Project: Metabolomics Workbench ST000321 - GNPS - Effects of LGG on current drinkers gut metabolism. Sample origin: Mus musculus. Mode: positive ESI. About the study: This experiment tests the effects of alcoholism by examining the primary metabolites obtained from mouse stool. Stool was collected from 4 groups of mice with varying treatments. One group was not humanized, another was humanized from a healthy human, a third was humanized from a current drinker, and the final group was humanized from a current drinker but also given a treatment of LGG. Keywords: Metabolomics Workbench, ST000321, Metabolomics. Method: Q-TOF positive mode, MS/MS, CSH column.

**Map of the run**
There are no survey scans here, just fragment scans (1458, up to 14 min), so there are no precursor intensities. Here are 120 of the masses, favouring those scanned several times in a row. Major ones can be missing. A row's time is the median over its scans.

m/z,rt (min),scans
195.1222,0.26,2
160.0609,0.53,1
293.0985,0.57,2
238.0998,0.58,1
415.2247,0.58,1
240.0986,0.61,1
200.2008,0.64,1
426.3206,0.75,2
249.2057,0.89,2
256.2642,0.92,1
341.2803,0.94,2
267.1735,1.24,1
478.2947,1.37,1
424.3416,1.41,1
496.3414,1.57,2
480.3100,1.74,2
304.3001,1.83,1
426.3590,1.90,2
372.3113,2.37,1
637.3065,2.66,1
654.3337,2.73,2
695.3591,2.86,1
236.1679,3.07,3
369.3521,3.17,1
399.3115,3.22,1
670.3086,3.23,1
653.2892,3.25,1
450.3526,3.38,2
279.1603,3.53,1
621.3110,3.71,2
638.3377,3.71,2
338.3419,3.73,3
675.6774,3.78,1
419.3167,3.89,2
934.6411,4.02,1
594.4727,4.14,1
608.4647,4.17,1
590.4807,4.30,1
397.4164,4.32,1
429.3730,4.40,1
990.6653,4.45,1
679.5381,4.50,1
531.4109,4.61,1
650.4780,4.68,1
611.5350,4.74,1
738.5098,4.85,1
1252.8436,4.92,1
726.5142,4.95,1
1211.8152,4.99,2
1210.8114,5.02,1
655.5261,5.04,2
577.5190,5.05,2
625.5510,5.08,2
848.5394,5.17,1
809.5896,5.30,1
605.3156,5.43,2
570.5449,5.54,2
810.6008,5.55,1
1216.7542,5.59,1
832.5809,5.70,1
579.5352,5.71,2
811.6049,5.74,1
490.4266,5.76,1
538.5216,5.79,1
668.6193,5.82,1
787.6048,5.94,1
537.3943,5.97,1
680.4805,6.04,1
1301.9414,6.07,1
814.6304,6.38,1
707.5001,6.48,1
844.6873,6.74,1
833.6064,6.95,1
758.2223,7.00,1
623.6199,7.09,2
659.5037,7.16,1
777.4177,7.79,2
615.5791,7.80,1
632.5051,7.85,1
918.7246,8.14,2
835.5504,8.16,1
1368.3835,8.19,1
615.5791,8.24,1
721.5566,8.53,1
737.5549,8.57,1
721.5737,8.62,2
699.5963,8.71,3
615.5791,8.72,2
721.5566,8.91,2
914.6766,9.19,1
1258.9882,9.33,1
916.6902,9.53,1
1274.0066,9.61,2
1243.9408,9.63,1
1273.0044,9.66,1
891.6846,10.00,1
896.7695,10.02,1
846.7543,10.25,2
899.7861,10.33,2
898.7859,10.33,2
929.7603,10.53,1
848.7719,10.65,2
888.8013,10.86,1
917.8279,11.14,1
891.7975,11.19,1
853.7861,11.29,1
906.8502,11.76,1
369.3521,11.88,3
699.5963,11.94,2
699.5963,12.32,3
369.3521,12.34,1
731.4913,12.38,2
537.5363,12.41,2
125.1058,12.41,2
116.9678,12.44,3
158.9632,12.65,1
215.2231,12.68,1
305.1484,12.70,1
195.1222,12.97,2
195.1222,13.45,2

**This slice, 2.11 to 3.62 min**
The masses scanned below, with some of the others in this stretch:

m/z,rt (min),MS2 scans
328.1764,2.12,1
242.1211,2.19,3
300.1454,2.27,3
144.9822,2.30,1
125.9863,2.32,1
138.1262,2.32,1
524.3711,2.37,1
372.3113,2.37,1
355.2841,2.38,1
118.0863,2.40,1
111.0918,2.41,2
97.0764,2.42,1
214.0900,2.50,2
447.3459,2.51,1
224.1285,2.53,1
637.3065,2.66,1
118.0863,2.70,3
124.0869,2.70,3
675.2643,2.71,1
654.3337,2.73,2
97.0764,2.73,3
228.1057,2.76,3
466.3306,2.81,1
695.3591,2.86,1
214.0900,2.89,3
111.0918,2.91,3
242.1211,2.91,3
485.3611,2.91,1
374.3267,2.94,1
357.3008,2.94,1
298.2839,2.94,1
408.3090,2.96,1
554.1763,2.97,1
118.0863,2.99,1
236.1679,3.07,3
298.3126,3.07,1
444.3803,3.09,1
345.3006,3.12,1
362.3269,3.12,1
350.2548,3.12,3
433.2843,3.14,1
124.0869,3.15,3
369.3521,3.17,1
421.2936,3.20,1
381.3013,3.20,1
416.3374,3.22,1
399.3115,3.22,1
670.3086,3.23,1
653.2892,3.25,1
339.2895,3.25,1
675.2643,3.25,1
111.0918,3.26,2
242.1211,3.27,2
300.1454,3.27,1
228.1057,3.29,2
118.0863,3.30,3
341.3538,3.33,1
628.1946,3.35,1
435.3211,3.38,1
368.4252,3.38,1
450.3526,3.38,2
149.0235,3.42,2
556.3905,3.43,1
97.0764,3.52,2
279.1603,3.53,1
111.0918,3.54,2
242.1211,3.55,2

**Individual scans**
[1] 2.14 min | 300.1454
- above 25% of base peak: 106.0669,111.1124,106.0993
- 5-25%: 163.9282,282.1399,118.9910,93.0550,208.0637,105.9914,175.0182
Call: By mass alone: 93.0550 C3H9O3+.

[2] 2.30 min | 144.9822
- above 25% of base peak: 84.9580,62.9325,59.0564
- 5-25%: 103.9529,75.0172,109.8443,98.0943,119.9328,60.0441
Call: Reads as inorganic or metal-containing ion.

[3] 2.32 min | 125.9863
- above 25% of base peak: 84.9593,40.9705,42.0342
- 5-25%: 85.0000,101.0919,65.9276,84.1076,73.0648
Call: Unknown.

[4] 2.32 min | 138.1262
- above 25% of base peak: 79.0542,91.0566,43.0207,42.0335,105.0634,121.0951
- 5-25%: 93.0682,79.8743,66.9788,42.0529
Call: Losses from the precursor: C2H7N to 93.0682. By mass alone: 79.0542 C6H7+, 42.0335 C2H4N+.

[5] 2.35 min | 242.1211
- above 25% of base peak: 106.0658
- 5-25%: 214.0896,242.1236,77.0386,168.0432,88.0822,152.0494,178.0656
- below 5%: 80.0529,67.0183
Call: Losses from the precursor: C2H4 to 214.0896. By mass alone: 77.0386 C6H5+.

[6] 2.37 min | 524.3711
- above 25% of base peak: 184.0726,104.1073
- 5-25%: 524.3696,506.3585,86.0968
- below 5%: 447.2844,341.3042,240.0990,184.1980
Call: Fragments are those of a lysophosphatidylcholine. Mass fits LPC 18:0, C26H54NO7P, as [M+H]+. The spectrum gives chain length, not branching or attachment site.
Peak assignments: 86.0968 C5H12N+; 104.1073 C5H14NO+; 184.0726 C5H15NO4P+; 341.3042 C21H41O3+; 447.2844 C23H44O6P+; 506.3585 C26H53NO6P+ loss of H2O; 524.3696 C26H55NO7P+ (precursor)

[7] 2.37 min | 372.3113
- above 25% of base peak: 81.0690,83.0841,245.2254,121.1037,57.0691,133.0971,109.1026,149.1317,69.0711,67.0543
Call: The ion is C21H42NO4+.

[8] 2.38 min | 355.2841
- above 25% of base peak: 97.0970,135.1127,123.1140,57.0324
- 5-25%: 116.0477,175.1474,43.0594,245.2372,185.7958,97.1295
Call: The ion is C21H39O4+. This scan alone may not settle the call. Some main peaks are unassigned, so the spectrum may be mixed.

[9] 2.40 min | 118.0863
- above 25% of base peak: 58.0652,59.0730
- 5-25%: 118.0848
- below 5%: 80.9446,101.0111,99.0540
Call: The ion is C5H12NO2+.
Peak assignments: 58.0652 C3H8N+ loss of C2H4O2; 118.0848 C5H12NO2+ (precursor)

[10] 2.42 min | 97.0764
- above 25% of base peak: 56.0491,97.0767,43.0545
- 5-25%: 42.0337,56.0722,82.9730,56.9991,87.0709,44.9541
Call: Tentative composition C5H9N2+.
Peak assignments: 42.0337 C2H4N+ loss of C3H5N; 43.0545 C3H7+ loss of C2H2N2; 56.0491 C3H6N+ loss of C2H3N; 97.0767 C5H9N2+ (precursor)

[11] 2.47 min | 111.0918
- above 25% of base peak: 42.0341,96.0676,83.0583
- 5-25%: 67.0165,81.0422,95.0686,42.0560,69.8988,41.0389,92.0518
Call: The ion is C6H11N2+.
Peak assignments: 41.0389 C3H5+ loss of C3H6N2; 42.0341 C2H4N+ loss of C4H7N

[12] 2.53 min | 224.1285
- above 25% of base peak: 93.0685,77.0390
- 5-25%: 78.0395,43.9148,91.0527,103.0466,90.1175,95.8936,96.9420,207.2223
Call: The ion is C12H18NO3+.

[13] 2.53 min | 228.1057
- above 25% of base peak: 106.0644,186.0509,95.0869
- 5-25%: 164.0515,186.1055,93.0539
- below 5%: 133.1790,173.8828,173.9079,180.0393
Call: Tentative composition C11H18NO2S+. This spectrum alone may not be enough to confirm it.
Peak assignments: 106.0644 C7H8N+

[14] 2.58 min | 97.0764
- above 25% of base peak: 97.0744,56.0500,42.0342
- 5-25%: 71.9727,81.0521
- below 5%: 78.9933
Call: The ion is C5H9N2+.
Peak assignments: 42.0342 C2H4N+ loss of C3H5N; 56.0500 C3H6N+ loss of C2H3N

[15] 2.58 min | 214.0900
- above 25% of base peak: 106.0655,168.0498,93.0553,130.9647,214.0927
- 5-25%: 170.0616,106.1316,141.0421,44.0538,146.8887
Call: The ion is C10H16NO2S+. This scan alone may not settle the call. Some main peaks are unassigned, so the spectrum may be mixed.

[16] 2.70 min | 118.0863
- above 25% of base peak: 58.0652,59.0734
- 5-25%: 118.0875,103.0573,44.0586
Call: The ion is C5H12NO2+.
Peak assignments: 58.0652 C3H8N+ loss of C2H4O2

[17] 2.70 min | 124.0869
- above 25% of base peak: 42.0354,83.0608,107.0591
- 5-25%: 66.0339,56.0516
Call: The ion is C6H10N3+. This scan alone may not settle the call.

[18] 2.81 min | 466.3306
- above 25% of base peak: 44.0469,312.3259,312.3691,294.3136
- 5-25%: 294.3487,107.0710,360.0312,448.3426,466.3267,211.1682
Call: Tentative composition C23H49NO6P+. This scan alone may not settle the call.

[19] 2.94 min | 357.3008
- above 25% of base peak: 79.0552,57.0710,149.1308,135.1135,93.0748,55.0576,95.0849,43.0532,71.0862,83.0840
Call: The ion is C21H41O4+. Some main peaks are unassigned, so the spectrum may be mixed.

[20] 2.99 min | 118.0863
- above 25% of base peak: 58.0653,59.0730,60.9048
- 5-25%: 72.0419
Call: The ion is C5H12NO2+.
Peak assignments: 58.0653 C3H8N+ loss of C2H4O2

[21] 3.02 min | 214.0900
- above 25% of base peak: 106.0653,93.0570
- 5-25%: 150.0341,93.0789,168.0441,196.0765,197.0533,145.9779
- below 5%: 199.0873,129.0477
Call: C10H16NO2S+; most likely C10H15NO2S as [M+H]+. No structure assigned. This scan alone may not settle the call.
Peak assignments: 93.0570 C6H7N+•; 106.0653 C7H8N+

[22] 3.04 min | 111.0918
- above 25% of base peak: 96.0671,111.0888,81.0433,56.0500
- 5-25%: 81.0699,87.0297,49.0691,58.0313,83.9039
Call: By mass alone: 81.0699 C6H9+, 56.0500 C3H6N+.

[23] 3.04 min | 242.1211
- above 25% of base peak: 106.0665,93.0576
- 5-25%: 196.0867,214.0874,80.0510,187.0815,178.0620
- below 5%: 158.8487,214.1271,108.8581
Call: Tentative composition C12H20NO2S+. This scan alone may not settle the call.

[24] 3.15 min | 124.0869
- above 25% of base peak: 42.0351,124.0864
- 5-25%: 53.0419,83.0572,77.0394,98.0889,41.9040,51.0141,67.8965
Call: Tentative composition C6H10N3+.

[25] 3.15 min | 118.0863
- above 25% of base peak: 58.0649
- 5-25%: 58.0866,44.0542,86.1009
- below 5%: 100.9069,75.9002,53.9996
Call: The ion is C5H12NO2+.
Peak assignments: 58.0649 C3H8N+ loss of C2H4O2

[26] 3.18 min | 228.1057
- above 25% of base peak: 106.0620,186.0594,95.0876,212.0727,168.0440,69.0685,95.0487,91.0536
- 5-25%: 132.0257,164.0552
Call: Tentative composition C11H18NO2S+. This scan alone may not settle the call. Some main peaks are unassigned, so the spectrum may be mixed.

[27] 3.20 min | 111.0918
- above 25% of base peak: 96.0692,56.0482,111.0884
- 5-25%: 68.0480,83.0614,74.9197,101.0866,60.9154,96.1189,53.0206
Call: The ion is C6H11N2+. This scan alone may not settle the call.

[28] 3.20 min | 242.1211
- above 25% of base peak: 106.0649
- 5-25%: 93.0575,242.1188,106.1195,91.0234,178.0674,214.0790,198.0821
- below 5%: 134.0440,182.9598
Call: By mass alone: 106.0649 C7H8N+. Ranked ion formulas (unconfirmed): C12H20NO2S+ 0.11.

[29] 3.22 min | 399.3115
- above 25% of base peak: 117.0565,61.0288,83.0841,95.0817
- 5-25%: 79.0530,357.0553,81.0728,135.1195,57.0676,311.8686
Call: The ion is C23H43O5+. Another ion of the same compound would help confirm this. Some main peaks are unassigned, so the spectrum may be mixed.

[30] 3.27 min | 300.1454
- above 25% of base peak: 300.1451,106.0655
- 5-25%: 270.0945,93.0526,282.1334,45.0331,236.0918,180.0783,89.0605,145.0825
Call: Losses from the precursor: H2O to 282.1334. Ranked ion formulas (unconfirmed): C14H22NO6+ 0.69. If right, neutral C14H21NO6, [M+H]+. Assuming C14H22NO6+: fragment formulas: 282.1334 C14H20NO5+, 236.0918 C12H14NO4+, 106.0655 C7H8N+, 89.0605 C4H9O2+, 45.0331 C2H5O+.

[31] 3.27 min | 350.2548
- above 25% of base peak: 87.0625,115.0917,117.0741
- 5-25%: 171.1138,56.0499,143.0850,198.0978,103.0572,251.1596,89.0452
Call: By mass alone: 143.0850 C11H11+, 56.0499 C3H6N+.

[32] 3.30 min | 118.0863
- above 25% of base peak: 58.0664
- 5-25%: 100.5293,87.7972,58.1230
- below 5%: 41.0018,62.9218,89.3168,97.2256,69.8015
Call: The ion is C5H12NO2+.

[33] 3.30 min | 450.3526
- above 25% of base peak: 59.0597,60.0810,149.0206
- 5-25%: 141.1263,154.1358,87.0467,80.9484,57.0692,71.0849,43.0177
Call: By mass alone: 71.0849 C5H11+, 60.0810 C3H10N+, 59.0597 C2H7N2+, 57.0692 C4H9+, 43.0177 C2H3O+.

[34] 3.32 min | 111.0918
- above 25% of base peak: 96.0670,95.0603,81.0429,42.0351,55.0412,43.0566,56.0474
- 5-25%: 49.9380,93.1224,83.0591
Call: The ion is C6H11N2+.

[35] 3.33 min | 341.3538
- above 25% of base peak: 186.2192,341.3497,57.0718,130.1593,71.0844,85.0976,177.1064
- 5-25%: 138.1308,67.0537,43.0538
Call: By mass alone: 130.1593 C8H20N+, 67.0537 C5H7+, 43.0538 C3H7+.

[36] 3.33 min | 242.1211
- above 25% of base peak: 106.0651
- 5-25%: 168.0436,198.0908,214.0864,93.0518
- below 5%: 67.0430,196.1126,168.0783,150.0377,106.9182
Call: Tentative composition C12H20NO2S+. This spectrum alone may not be enough to confirm it.
Peak assignments: 106.0651 C7H8N+

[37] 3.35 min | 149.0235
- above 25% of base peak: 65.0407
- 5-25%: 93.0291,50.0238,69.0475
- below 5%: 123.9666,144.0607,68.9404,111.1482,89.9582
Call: Tentative composition C8H5O3+. Some main peaks are unassigned, so the spectrum may be mixed.

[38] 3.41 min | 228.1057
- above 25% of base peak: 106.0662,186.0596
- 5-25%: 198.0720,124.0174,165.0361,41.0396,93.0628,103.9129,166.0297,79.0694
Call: Tentative composition C11H18NO2S+. This scan alone may not settle the call.

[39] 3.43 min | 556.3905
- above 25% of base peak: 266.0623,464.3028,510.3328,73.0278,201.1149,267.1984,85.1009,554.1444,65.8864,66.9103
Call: By mass alone: 85.1009 C6H13+, 73.0278 C3H5O2+.

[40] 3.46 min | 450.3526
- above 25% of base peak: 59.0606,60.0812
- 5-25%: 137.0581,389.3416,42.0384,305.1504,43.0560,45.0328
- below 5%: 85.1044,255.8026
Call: By mass alone: 60.0812 C3H10N+, 59.0606 C2H7N2+, 45.0328 C2H5O+.

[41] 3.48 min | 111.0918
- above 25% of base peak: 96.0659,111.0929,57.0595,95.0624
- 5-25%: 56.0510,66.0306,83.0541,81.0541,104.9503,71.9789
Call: The ion is C6H11N2+. This scan alone may not settle the call. Some main peaks are unassigned, so the spectrum may be mixed.

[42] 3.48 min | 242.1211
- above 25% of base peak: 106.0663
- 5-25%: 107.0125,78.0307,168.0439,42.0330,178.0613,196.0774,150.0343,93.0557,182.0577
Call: Tentative composition C12H20NO2S+. This spectrum alone may not be enough to confirm it.

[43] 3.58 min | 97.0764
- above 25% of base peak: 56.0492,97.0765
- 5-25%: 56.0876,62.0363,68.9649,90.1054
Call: The ion is C5H9N2+.
Peak assignments: 56.0492 C3H6N+ loss of C2H3N; 97.0765 C5H9N2+ (precursor)

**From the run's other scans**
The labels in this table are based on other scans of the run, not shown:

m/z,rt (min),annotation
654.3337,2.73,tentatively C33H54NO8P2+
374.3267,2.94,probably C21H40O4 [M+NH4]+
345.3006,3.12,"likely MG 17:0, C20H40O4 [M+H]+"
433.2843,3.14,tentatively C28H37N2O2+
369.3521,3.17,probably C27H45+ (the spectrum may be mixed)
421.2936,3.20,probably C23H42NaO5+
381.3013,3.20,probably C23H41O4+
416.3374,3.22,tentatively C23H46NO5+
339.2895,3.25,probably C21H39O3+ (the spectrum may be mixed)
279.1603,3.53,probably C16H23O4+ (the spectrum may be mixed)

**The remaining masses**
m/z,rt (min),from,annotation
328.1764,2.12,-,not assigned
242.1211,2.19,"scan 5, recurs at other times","not assigned (perhaps background, or a peak's tail)"
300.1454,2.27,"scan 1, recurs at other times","not assigned (perhaps background, or a peak's tail)"
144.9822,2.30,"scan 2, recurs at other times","probably an inorganic or metal-containing ion (perhaps background, or a peak's tail)"
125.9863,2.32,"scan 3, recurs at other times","not assigned (perhaps background, or a peak's tail)"
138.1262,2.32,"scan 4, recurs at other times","not assigned (perhaps background, or a peak's tail)"
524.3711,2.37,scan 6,"LPC 18:0, C26H54NO7P [M+H]+"
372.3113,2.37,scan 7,probably C21H42NO4+
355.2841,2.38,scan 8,probably C21H39O4+ (the spectrum may be mixed)
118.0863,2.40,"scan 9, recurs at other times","C5H12NO2+ (perhaps background, or a peak's tail)"
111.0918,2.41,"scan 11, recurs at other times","C6H11N2+ (perhaps background, or a peak's tail)"
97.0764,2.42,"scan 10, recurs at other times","tentatively C5H9N2+ (perhaps background, or a peak's tail)"
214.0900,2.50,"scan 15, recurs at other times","probably C10H16NO2S+ (the spectrum may be mixed) (perhaps background, or a peak's tail)"
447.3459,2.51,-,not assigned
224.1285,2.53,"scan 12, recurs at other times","probably C12H18NO3+ (perhaps background, or a peak's tail)"
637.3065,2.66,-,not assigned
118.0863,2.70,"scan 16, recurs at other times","C5H12NO2+ (perhaps background, or a peak's tail)"
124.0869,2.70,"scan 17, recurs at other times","probably C6H10N3+ (perhaps background, or a peak's tail)"
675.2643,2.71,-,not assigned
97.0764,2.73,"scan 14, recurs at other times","C5H9N2+ (perhaps background, or a peak's tail)"
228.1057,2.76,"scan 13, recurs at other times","tentatively C11H18NO2S+ (perhaps background, or a peak's tail)"
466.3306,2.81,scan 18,tentatively C23H49NO6P+
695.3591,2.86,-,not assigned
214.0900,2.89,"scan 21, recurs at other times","probably C10H15NO2S [M+H]+ (perhaps background, or a peak's tail)"
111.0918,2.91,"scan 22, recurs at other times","not assigned (perhaps background, or a peak's tail)"
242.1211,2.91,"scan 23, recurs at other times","tentatively C12H20NO2S+ (perhaps background, or a peak's tail)"
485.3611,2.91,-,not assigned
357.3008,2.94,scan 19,probably C21H41O4+ (the spectrum may be mixed)
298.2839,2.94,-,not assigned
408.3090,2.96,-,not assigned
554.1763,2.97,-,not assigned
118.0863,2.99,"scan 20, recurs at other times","C5H12NO2+ (perhaps background, or a peak's tail)"
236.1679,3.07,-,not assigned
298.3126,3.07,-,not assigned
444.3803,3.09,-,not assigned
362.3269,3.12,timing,probably [M+NH4]+ of the molecule that gives 345.3006 (likely MG 17:0)
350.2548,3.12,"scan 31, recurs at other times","not assigned (perhaps background, or a peak's tail)"
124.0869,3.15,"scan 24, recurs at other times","tentatively C6H10N3+ (perhaps background, or a peak's tail)"
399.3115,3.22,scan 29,probably C23H43O5+ (the spectrum may be mixed)
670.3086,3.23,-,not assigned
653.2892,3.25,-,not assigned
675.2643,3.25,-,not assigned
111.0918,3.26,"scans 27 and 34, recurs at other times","probably C6H11N2+ (perhaps background, or a peak's tail)"
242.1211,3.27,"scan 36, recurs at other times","tentatively C12H20NO2S+ (perhaps background, or a peak's tail)"
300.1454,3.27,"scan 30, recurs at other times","not assigned (perhaps background, or a peak's tail)"
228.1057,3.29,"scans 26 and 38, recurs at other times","tentatively C11H18NO2S+ (the spectrum may be mixed) (perhaps background, or a peak's tail)"
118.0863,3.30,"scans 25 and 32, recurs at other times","C5H12NO2+ (perhaps background, or a peak's tail)"
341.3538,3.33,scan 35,not assigned
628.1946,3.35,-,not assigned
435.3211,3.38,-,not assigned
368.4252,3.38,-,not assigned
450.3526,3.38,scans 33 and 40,not assigned
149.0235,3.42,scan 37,tentatively C8H5O3+ (the spectrum may be mixed)
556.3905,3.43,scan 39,not assigned
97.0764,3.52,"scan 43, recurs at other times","C5H9N2+ (perhaps background, or a peak's tail)"
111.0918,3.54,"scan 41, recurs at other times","probably C6H11N2+ (the spectrum may be mixed) (perhaps background, or a peak's tail)"
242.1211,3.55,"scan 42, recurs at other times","tentatively C12H20NO2S+ (perhaps background, or a peak's tail)"

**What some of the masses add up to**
- At 3.12 min, 2 masses probably come from one molecule, likely MG 17:0 (C20H40O4): 345.3006 [M+H]+ and 362.3269 [M+NH4]+.